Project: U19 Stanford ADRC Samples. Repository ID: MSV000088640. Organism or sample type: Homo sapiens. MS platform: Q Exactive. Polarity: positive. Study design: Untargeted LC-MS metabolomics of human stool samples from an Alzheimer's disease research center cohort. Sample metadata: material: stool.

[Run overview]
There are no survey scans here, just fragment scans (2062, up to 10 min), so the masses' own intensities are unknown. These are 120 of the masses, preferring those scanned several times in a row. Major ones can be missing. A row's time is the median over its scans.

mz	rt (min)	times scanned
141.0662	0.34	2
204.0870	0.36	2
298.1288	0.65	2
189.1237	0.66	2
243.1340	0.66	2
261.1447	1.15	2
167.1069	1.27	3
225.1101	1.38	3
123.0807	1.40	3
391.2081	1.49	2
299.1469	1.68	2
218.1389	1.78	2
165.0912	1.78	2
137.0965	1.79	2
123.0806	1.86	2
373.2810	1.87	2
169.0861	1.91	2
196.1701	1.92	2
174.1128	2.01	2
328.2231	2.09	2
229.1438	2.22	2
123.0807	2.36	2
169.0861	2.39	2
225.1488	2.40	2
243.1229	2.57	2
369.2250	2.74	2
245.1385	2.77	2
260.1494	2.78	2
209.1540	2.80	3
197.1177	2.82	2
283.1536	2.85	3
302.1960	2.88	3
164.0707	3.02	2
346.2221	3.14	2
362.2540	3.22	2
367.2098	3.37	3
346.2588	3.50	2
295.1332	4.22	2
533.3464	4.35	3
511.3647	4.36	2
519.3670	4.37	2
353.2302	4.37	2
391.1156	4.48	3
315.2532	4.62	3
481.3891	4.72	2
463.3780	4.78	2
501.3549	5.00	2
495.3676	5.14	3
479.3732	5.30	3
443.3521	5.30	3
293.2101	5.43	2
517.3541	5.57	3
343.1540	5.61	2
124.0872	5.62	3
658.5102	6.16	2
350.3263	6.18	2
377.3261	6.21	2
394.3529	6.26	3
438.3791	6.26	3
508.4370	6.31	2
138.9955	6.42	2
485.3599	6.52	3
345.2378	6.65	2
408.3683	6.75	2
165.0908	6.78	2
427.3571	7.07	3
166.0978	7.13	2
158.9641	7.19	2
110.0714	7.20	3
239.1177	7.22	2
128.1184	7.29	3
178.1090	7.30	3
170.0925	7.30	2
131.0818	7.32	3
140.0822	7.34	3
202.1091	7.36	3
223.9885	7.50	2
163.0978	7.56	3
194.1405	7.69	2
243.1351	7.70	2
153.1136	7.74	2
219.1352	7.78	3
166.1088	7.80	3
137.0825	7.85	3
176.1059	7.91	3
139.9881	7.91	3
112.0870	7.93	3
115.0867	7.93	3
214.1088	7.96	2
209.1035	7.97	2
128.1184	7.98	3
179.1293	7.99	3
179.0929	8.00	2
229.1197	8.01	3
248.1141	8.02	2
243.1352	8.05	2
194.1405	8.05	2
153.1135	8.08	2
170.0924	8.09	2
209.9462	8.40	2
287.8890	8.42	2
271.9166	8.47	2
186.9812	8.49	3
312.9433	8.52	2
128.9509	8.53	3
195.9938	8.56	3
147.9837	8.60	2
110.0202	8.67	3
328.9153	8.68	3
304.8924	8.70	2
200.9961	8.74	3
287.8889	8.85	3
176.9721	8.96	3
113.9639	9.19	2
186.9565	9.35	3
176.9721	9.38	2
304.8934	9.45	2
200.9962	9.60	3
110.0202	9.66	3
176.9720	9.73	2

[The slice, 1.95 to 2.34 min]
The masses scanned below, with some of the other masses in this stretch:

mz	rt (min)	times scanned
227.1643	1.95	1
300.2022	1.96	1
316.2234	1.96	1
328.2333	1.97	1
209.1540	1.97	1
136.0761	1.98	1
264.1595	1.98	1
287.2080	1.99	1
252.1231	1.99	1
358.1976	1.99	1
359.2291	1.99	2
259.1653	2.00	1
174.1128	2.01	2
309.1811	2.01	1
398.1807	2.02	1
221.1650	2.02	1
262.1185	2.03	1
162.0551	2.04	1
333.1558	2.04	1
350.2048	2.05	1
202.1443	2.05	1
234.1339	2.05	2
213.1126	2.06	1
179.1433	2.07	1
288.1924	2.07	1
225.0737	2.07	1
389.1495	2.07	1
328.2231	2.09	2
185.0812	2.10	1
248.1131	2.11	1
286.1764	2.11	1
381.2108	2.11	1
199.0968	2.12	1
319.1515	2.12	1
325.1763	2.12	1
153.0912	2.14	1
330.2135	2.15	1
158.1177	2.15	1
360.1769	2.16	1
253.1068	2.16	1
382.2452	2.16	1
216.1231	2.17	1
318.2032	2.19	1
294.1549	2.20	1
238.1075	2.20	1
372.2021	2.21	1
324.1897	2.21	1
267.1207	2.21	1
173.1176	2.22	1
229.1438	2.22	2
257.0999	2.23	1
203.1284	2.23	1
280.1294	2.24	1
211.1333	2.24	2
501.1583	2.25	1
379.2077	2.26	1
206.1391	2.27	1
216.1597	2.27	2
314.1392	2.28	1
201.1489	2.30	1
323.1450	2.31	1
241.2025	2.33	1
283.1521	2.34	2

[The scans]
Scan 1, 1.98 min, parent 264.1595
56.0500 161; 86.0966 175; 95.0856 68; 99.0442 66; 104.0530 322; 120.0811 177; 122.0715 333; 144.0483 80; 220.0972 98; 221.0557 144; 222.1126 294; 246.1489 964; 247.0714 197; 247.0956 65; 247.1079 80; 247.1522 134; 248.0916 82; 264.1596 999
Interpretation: Ion formula C15H22NO3+; adduct and structure open. Estimated probability 0.93.
Peak assignments:
264.1596 C15H22NO3+ precursor
246.1489 C15H20NO2+ (loss of H2O)
222.1126 C12H16NO3+ (loss of C3H6)
220.0972 C12H14NO3+ (loss of C3H8)
120.0811 C8H10N+
99.0442 C5H7O2+
95.0856 C7H11+
86.0966 C5H12N+
56.0500 C3H6N+

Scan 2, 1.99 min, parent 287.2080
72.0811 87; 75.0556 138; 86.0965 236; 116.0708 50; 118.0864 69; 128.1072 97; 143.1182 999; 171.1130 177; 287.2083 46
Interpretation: Ion formula probably C13H27N4O3+. Estimated probability 0.65. Likely class: Carboxylic acids and derivatives.
Peak assignments:
287.2083 C13H27N4O3+ precursor
171.1130 C8H15N2O2+
143.1182 C7H15N2O+
128.1072 C7H14NO+
118.0864 C5H12NO2+
116.0708 C5H10NO2+
86.0965 C5H12N+
75.0556 C2H7N2O+
72.0811 C4H10N+

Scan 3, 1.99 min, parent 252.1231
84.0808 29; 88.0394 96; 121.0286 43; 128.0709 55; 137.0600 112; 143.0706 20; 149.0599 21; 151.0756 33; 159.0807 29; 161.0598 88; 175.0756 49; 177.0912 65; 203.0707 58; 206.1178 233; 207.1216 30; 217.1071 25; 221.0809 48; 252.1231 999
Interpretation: Likely formula C13H17NO4 ([M+H]+, ion C13H18NO4+). Estimated probability 0.91.
Peak assignments:
252.1231 C13H18NO4+ precursor
221.0809 C12H13O4+ (loss of CH5N)
206.1178 C12H16NO2+ (loss of CH2O2)
203.0707 C12H11O3+
177.0912 C11H13O2+ (loss of C2H5NO2)
175.0756 C11H11O2+ (loss of C2H7NO2)
161.0598 C10H9O2+ (loss of C3H9NO2)
159.0807 C11H11O+ (loss of C2H7NO3)
151.0756 C9H11O2+
149.0599 C9H9O2+
143.0706 C7H11O3+
137.0600 C8H9O2+
128.0709 C6H10NO2+
121.0286 C7H5O2+
88.0394 C3H6NO2+
84.0808 C5H10N+

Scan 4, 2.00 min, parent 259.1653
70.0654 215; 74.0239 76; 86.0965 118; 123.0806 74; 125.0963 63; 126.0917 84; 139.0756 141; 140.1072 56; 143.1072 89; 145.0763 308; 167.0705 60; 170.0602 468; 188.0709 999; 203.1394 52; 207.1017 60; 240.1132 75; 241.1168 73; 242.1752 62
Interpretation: Ion formula probably C12H23N2O4+. Much of the strong signal is not assigned to this ion.

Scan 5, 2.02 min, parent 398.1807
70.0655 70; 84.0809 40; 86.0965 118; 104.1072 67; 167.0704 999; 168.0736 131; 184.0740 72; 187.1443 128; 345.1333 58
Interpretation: Likely formula C19H24O8 ([M+NH4]+, ion C19H28NO8+). Estimated probability 0.92.
Chance of each structure for C19H24O8 [M+NH4]+:
1,2-bis(4-hydroxy-3,5-dimethoxyphenyl)propane-1,3-diol, COc1cc(C(O)C(CO)c2cc(OC)c(O)c(OC)c2)cc(OC)c1O 0.08
COc1cc(CO)ccc1OC(CO)C(O)c1cc(OC)c(O)c(OC)c1 0.05
something else 0.87
Peak assignments:
345.1333 C19H21O6+ (loss of 2 H2O + NH3)
167.0704 C9H11O3+

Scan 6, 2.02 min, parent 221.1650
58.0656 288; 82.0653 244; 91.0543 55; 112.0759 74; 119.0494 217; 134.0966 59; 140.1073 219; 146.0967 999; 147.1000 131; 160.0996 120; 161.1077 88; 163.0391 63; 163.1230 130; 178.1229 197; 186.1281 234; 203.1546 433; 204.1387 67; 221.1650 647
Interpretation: Likely formula C13H20N2O ([M+H]+, ion C13H21N2O+). Estimated probability 0.84.
Peak assignments:
221.1650 C13H21N2O+ precursor
204.1387 C13H18NO+ (loss of NH3)
203.1546 C13H19N2+ (loss of H2O)
186.1281 C13H16N+ (loss of H2O + NH3)
178.1229 C11H16NO+ (loss of C2H5N)
163.1230 C10H15N2+ (loss of C3H6O)
161.1077 C10H13N2+ (loss of C3H8O)
160.0996 C10H12N2+•
146.0967 C10H12N+ (loss of C3H9NO)
140.1073 C8H14NO+ (loss of C5H7N)
134.0966 C9H12N+ (loss of C4H9NO)
119.0494 C8H7O+
112.0759 C6H10NO+
91.0543 C7H7+
82.0653 C5H8N+
58.0656 C3H8N+

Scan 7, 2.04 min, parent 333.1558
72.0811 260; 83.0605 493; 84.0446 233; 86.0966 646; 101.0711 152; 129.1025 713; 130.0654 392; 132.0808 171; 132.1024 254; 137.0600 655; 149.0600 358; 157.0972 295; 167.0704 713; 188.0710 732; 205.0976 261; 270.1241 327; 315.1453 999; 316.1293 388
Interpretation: Tentatively Glutaminyl-tryptophan, NC(=O)CCC(N)C(=O)NC(Cc1c[nH]c2ccccc12)C(=O)O or a related isomer (C16H20N4O4, [M+H]+). Estimated probability 0.59.
Peak assignments:
316.1293 C16H18N3O4+ (loss of NH3)
315.1453 C16H19N4O3+ (loss of H2O)
270.1241 C15H16N3O2+ (loss of CH5NO2)
205.0976 C11H13N2O2+
188.0710 C11H10NO2+
167.0704 C9H11O3+
157.0972 C7H13N2O2+
149.0600 C9H9O2+
137.0600 C8H9O2+
132.1024 C6H14NO2+
132.0808 C9H10N+
130.0654 C9H8N+
129.1025 C6H13N2O+
101.0711 C4H9N2O+
86.0966 C5H12N+
84.0446 C4H6NO+
83.0605 C4H7N2+
72.0811 C4H10N+

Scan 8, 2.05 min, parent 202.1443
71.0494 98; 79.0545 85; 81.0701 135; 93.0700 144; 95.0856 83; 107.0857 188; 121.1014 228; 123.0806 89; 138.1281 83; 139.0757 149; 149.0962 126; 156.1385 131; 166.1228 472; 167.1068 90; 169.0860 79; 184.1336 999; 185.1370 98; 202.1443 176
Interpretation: Ion formula C10H20NO3+; adduct and structure open. Estimated probability 1.00.
Peak assignments:
202.1443 C10H20NO3+ precursor
184.1336 C10H18NO2+ (loss of H2O)
167.1068 C10H15O2+ (loss of H2O + NH3)
166.1228 C10H16NO+ (loss of 2 H2O)
156.1385 C9H18NO+ (loss of CH2O2)
149.0962 C10H13O+ (loss of 2 H2O + NH3)
139.0757 C8H11O2+
138.1281 C9H16N+ (loss of CH2O2 + H2O)
123.0806 C8H11O+
121.1014 C9H13+
107.0857 C8H11+
95.0856 C7H11+
93.0700 C7H9+
81.0701 C6H9+
79.0545 C6H7+
71.0494 C4H7O+

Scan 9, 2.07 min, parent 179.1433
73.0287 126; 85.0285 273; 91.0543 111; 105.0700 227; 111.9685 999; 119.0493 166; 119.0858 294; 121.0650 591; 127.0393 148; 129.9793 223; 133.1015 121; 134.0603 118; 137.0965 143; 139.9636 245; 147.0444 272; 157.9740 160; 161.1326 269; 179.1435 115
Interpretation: Ion formula C12H19O+; adduct and structure open.

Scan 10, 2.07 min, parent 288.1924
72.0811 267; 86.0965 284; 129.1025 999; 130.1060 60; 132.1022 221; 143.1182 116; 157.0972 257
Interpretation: Likely formula C13H25N3O4 ([M+H]+, ion C13H26N3O4+). Estimated probability 0.99. Likely class: Carboxylic acids and derivatives.
Chance of each structure for C13H25N3O4 [M+H]+:
Gly-Val-Leu, CC(C)CC(NC(=O)C(NC(=O)CN)C(C)C)C(=O)O 0.32
Gly-Val-Ile, CCC(C)C(NC(=O)C(NC(=O)CN)C(C)C)C(=O)O 0.07
something else 0.61
Peak assignments:
157.0972 C7H13N2O2+
143.1182 C7H15N2O+
132.1022 C6H14NO2+
129.1025 C6H13N2O+
86.0965 C5H12N+
72.0811 C4H10N+

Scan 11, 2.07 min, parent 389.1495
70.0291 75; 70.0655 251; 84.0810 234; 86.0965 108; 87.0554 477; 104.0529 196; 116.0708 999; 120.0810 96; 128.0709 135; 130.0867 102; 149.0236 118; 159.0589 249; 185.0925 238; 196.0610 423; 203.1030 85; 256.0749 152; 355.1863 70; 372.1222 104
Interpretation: Likely formula C15H24N4O6S ([M+H]+, ion C15H25N4O6S+). Estimated probability 0.78.
Peak assignments:
372.1222 C15H22N3O6S+ (loss of NH3)
256.0749 C10H14N3O3S+
203.1030 C8H15N2O4+
196.0610 C9H10NO4+
185.0925 C8H13N2O3+
159.0589 C6H11N2OS+
149.0236 C8H5O3+
130.0867 C6H12NO2+
128.0709 C6H10NO2+
120.0810 C8H10N+
116.0708 C5H10NO2+
104.0529 C4H10NS+
87.0554 C3H7N2O+
86.0965 C5H12N+
84.0810 C5H10N+
70.0655 C4H8N+
70.0291 C3H4NO+

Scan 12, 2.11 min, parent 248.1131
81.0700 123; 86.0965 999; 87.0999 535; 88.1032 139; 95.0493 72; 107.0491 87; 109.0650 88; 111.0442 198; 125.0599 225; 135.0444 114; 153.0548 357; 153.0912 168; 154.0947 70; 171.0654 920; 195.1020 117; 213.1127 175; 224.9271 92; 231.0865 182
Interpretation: Ion formula C10H18NO6+; adduct and structure open. Estimated probability 1.00.
Peak assignments:
231.0865 C10H15O6+ (loss of NH3)
171.0654 C8H11O4+ (loss of C2H7NO2)
153.0912 C9H13O2+ (loss of CH5NO4)
153.0548 C8H9O3+
135.0444 C8H7O2+
125.0599 C7H9O2+
111.0442 C6H7O2+
109.0650 C7H9O+
107.0491 C7H7O+
95.0493 C6H7O+
81.0700 C6H9+

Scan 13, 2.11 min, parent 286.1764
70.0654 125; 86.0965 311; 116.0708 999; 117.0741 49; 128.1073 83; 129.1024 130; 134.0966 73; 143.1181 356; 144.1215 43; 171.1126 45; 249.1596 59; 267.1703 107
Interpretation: Likely formula C13H23N3O4 ([M+H]+, ion C13H24N3O4+). Estimated probability 0.97. Likely class: Carboxylic acids and derivatives.
Chance of each structure for C13H23N3O4 [M+H]+:
Gly-Ile-Pro, CCC(C)C(NC(=O)CN)C(=O)N1CCCC1C(=O)O 0.50
Gly-Leu-Pro, CC(C)CC(NC(=O)CN)C(=O)N1CCCC1C(=O)O 0.07
something else 0.43
Peak assignments:
171.1126 C8H15N2O2+
143.1181 C7H15N2O+
134.0966 C9H12N+
129.1024 C6H13N2O+
128.1073 C7H14NO+
116.0708 C5H10NO2+
86.0965 C5H12N+
70.0654 C4H8N+

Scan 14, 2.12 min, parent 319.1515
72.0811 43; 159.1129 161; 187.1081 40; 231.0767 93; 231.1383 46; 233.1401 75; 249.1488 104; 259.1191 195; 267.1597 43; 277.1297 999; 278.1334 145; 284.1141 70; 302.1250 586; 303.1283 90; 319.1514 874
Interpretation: Ion formula probably C14H19N6O3+. Estimated probability 0.77.
Peak assignments:
319.1514 C14H19N6O3+ precursor
302.1250 C14H16N5O3+ (loss of NH3)
284.1141 C14H14N5O2+ (loss of H2O + NH3)
277.1297 C13H17N4O3+ (loss of CH2N2)
259.1191 C13H15N4O2+ (loss of CH4N2O)
233.1401 C12H17N4O+ (loss of C2H2N2O2)
231.0767 C12H11N2O3+ (loss of C2H8N4)
187.1081 C8H15N2O3+
159.1129 C7H15N2O2+
72.0811 C4H10N+

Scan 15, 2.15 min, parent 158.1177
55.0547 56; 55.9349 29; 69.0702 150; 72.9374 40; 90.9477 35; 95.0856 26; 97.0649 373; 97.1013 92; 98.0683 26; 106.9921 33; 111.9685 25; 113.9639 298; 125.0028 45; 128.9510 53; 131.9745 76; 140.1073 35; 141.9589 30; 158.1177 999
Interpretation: Ion formula C8H16NO2+; adduct and structure open. Estimated probability 0.96.
Peak assignments:
158.1177 C8H16NO2+ precursor
140.1073 C8H14NO+ (loss of H2O)
97.1013 C7H13+ (loss of CH3NO2)
97.0649 C6H9O+ (loss of C2H7NO)
95.0856 C7H11+ (loss of CH5NO2)
69.0702 C5H9+ (loss of C3H7NO2)
55.0547 C4H7+

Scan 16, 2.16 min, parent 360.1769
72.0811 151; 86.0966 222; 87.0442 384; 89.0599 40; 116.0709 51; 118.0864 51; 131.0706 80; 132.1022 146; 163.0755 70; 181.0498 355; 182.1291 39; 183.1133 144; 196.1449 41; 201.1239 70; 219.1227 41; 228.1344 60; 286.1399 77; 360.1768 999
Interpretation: Ion formula probably C15H26N3O7+. Estimated probability 0.53.
Peak assignments:
360.1768 C15H26N3O7+ precursor
286.1399 C12H20N3O5+ (loss of C3H6O2)
228.1344 C10H18N3O3+
219.1227 C10H19O5+
201.1239 C9H17N2O3+
196.1449 C10H18N3O+
183.1133 C9H15N2O2+
182.1291 C9H16N3O+
181.0498 C9H9O4+
163.0755 C10H11O2+
132.1022 C6H14NO2+
131.0706 C6H11O3+
118.0864 C5H12NO2+
116.0709 C5H10NO2+
89.0599 C4H9O2+
87.0442 C4H7O2+
86.0966 C5H12N+
72.0811 C4H10N+

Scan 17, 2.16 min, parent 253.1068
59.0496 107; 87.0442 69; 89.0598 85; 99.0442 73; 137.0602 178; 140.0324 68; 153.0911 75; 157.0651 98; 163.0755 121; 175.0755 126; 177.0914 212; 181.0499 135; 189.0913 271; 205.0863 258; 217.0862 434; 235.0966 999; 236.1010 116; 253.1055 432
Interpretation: Likely formula C13H16O5 ([M+H]+, ion C13H17O5+). Estimated probability 0.97.
Peak assignments:
253.1055 C13H17O5+ precursor
235.0966 C13H15O4+ (loss of H2O)
217.0862 C13H13O3+ (loss of 2 H2O)
205.0863 C12H13O3+ (loss of CH4O2)
189.0913 C12H13O2+ (loss of CH2O2 + H2O)
181.0499 C9H9O4+ (loss of C4H8O)
177.0914 C11H13O2+ (loss of C2H4O3)
175.0755 C11H11O2+ (loss of C2H6O3)
163.0755 C10H11O2+ (loss of C3H6O3)
157.0651 C11H9O+
153.0911 C9H13O2+
137.0602 C8H9O2+
99.0442 C5H7O2+
89.0598 C4H9O2+
87.0442 C4H7O2+
59.0496 C3H7O+

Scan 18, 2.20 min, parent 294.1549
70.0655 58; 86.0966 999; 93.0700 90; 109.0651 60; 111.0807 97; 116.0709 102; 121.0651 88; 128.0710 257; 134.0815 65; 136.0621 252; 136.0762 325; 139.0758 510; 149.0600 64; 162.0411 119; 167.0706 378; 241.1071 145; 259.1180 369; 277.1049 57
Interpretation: Ion formula C12H24NO7+; adduct and structure open. Estimated probability 1.00.
Peak assignments:
259.1180 C12H19O6+ (loss of H2O + NH3)
241.1071 C12H17O5+ (loss of 2 H2O + NH3)
167.0706 C9H11O3+
149.0600 C9H9O2+
139.0758 C8H11O2+
121.0651 C8H9O+
111.0807 C7H11O+
109.0651 C7H9O+
93.0700 C7H9+

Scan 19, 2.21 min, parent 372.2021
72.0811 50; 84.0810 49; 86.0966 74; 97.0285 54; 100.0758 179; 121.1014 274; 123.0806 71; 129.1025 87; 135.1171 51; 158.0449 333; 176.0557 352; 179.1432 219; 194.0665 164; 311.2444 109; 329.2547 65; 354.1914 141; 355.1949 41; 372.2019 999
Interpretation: Ion formula probably C18H30NO7+. Estimated probability 0.83.
Peak assignments:
372.2019 C18H30NO7+ precursor
354.1914 C18H28NO6+ (loss of H2O)
194.0665 C6H12NO6+
179.1432 C12H19O+
176.0557 C6H10NO5+
158.0449 C6H8NO4+
135.1171 C10H15+
123.0806 C8H11O+
121.1014 C9H13+
100.0758 C5H10NO+
97.0285 C5H5O2+
86.0966 C5H12N+
84.0810 C5H10N+
72.0811 C4H10N+

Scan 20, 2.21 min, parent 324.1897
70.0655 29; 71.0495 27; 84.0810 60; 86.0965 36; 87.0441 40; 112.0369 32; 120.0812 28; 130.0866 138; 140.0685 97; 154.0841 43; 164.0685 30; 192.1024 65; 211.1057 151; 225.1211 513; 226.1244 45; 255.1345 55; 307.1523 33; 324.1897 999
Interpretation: Likely formula C14H27N3O4 ([M+Na]+, ion C14H27N3NaO4+). Estimated probability 0.92.
Chance of each structure for C14H27N3O4 [M+Na]+:
Leu-Ala-Val, CC(C)CC(N)C(=O)NC(C)C(=O)NC(C(=O)O)C(C)C 0.08
Ile-Ala-Val, CCC(C)C(N)C(=O)NC(C)C(=O)NC(C(=O)O)C(C)C 0.07
Ala-Leu-Val, CC(C)CC(NC(=O)C(C)N)C(=O)NC(C(=O)O)C(C)C 0.06
Ala-Ile-Val, CCC(C)C(NC(=O)C(C)N)C(=O)NC(C(=O)O)C(C)C 0.05
something else 0.74
Peak assignments:
324.1897 C14H27N3NaO4+ precursor
255.1345 C12H19N2O4+
225.1211 C9H18N2NaO3+ (loss of C5H9NO)
211.1057 C8H16N2NaO3+
192.1024 C11H14NO2+
164.0685 C7H11NNaO2+
154.0841 C6H13NNaO2+
140.0685 C5H11NNaO2+
130.0866 C6H12NO2+
120.0812 C8H10N+
112.0369 C3H7NNaO2+
87.0441 C4H7O2+
86.0965 C5H12N+
84.0810 C5H10N+
71.0495 C4H7O+
70.0655 C4H8N+

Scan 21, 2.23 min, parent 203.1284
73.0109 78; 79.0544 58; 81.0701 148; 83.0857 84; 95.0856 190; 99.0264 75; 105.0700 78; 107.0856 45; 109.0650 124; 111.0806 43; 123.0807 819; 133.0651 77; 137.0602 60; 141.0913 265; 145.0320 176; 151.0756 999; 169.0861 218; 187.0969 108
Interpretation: Ion formula C10H19O4+; adduct and structure open. Estimated probability 0.98.
Peak assignments:
187.0969 C9H15O4+ (loss of CH4)
169.0861 C9H13O3+
151.0756 C9H11O2+
141.0913 C8H13O2+ (loss of C2H6O2)
137.0602 C8H9O2+
133.0651 C9H9O+
123.0807 C8H11O+
111.0806 C7H11O+ (loss of C3H8O3)
109.0650 C7H9O+
107.0856 C8H11+
105.0700 C8H9+
95.0856 C7H11+
83.0857 C6H11+
81.0701 C6H9+
79.0544 C6H7+

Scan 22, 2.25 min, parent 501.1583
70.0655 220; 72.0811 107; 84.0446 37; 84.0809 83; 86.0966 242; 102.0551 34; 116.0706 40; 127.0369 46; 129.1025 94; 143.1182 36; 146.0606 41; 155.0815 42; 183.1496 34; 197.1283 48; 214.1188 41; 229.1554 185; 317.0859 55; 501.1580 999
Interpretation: Small ions: 155.0815 C7H11N2O2+, 143.1182 C7H15N2O+, 129.1025 C6H13N2O+, 116.0706 C5H10NO2+, 102.0551 C4H8NO2+, 86.0966 C5H12N+, 84.0809 C5H10N+, 84.0446 C4H6NO+, 72.0811 C4H10N+, 70.0655 C4H8N+. No formula scored well. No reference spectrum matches.

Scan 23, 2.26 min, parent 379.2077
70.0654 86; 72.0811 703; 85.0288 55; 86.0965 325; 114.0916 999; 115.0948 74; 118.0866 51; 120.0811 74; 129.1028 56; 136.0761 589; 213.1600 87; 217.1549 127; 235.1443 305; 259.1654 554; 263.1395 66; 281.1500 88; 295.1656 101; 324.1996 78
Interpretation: Losses from the precursor: C6H10O5 to 217.1549. Tentative formulas, best first: C16H31N2O8+ 0.69. If C16H31N2O8+: assigned product ions: 295.1656 C15H23N2O4+, 281.1500 C14H21N2O4+, 263.1395 C14H19N2O3+, 259.1654 C12H23N2O4+, 235.1443 C13H19N2O2+, 217.1549 C10H21N2O3+, 213.1600 C11H21N2O2+, 136.0761 C8H10NO+, 129.1028 C6H13N2O+, 120.0811 C8H10N+, 118.0866 C5H12NO2+, 114.0916 C6H12NO+, 86.0965 C5H12N+, 85.0288 C4H5O2+, 72.0811 C4H10N+, 70.0654 C4H8N+. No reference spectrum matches.

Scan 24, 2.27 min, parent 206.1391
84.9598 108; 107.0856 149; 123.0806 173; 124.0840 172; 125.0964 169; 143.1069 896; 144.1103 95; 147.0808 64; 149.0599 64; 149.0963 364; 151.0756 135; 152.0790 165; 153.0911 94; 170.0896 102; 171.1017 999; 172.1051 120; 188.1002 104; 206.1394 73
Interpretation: Likely formula C9H16O4 ([M+NH4]+, ion C9H20NO4+). Estimated probability 0.96.
Peak assignments:
206.1394 C9H20NO4+ precursor
171.1017 C9H15O3+ (loss of H2O + NH3)
153.0911 C9H13O2+ (loss of 2 H2O + NH3)
143.1069 C8H15O2+ (loss of CH5NO2)
125.0964 C8H13O+
123.0806 C8H11O+
107.0856 C8H11+

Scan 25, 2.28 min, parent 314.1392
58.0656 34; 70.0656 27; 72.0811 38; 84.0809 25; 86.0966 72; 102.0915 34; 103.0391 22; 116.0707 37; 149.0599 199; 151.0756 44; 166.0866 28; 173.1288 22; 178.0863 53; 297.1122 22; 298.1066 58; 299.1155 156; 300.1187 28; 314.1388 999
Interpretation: Ion formula C18H20NO4+; adduct and structure open. Estimated probability 0.99.
Peak assignments:
314.1388 C18H20NO4+ precursor
299.1155 C17H17NO4+•
297.1122 C18H17O4+ (loss of NH3)
178.0863 C10H12NO2+
166.0866 C9H12NO2+
151.0756 C9H11O2+
149.0599 C9H9O2+
116.0707 C5H10NO2+
103.0391 C4H7O3+
102.0915 C5H12NO+
86.0966 C5H12N+
84.0809 C5H10N+
72.0811 C4H10N+
70.0656 C4H8N+
58.0656 C3H8N+

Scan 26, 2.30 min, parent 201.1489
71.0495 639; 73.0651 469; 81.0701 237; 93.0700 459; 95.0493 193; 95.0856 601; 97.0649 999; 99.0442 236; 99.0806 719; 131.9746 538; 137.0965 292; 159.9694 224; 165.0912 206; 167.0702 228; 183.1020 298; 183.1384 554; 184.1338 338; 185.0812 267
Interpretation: The ion is best explained as C11H21O3+.
Peak assignments:
183.1384 C11H19O2+ (loss of H2O)
137.0965 C9H13O+
99.0806 C6H11O+
99.0442 C5H7O2+
97.0649 C6H9O+
95.0856 C7H11+
95.0493 C6H7O+
93.0700 C7H9+
81.0701 C6H9+
73.0651 C4H9O+
71.0495 C4H7O+

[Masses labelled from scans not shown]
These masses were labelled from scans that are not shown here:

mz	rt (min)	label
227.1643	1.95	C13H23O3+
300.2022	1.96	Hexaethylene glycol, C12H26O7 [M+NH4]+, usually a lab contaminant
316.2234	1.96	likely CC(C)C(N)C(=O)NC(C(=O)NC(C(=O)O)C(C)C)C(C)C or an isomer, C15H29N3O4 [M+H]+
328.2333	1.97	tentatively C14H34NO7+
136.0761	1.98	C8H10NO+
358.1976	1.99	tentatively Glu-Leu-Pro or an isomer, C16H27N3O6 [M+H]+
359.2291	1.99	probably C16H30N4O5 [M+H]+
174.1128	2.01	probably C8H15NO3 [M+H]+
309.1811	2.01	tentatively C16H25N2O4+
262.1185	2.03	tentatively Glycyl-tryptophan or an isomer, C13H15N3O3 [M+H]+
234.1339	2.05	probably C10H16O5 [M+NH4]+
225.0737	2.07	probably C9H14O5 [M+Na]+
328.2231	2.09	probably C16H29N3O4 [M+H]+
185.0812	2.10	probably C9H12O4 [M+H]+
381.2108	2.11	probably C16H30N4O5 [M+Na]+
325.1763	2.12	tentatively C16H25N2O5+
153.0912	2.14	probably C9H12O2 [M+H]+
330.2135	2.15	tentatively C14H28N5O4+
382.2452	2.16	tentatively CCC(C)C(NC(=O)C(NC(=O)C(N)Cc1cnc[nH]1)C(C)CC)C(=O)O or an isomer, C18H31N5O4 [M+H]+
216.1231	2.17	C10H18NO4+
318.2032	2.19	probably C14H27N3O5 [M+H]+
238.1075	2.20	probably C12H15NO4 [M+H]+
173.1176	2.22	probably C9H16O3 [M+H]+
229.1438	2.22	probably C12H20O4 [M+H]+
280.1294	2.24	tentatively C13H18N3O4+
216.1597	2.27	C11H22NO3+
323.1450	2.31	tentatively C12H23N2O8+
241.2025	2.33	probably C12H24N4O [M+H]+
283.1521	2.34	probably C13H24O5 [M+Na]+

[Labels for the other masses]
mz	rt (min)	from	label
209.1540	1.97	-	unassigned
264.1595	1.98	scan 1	C15H22NO3+
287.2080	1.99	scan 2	tentatively C13H27N4O3+
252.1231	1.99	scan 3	probably C13H17NO4 [M+H]+
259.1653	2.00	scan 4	tentatively C12H23N2O4+ (the spectrum may be mixed)
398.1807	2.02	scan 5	probably C19H24O8 [M+NH4]+
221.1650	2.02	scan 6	probably C13H20N2O [M+H]+
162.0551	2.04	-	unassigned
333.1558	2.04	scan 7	tentatively Glutaminyl-tryptophan or an isomer, C16H20N4O4 [M+H]+
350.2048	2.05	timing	probably [M+Na]+ of the molecule that gives 328.2231 (C16H29N3O4)
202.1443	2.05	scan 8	C10H20NO3+
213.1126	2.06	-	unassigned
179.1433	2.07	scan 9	probably C12H19O+
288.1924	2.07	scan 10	probably C13H25N3O4 [M+H]+
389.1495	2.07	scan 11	probably C15H24N4O6S [M+H]+
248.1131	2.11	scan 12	C10H18NO6+
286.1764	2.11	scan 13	probably C13H23N3O4 [M+H]+
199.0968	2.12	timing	probably [M+H-H2O]+ of the molecule that gives 234.1339 (C10H16O5)
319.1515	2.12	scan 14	tentatively C14H19N6O3+
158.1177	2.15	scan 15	C8H16NO2+
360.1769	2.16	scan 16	tentatively C15H26N3O7+
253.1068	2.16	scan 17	probably C13H16O5 [M+H]+
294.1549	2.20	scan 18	C12H24NO7+
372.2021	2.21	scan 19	tentatively C18H30NO7+
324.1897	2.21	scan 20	probably C14H27N3O4 [M+Na]+
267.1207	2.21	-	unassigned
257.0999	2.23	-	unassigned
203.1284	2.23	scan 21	C10H19O4+
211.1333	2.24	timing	probably [M+H-H2O]+ of the molecule that gives 229.1438 (C12H20O4)
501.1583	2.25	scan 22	unassigned
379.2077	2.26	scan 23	unassigned
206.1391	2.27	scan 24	probably C9H16O4 [M+NH4]+
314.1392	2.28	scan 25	C18H20NO4+
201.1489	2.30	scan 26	C11H21O3+

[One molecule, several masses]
- At 2.05 min, 2 masses probably come from one molecule, C10H16O5: 234.1339 [M+NH4]+ and 199.0968 [M+H-H2O]+.
- At 2.09 min, 2 masses probably come from one molecule, C16H29N3O4: 328.2231 [M+H]+ and 350.2048 [M+Na]+.
- At 2.22 min, 2 masses probably come from one molecule, C12H20O4: 229.1438 [M+H]+ and 211.1333 [M+H-H2O]+.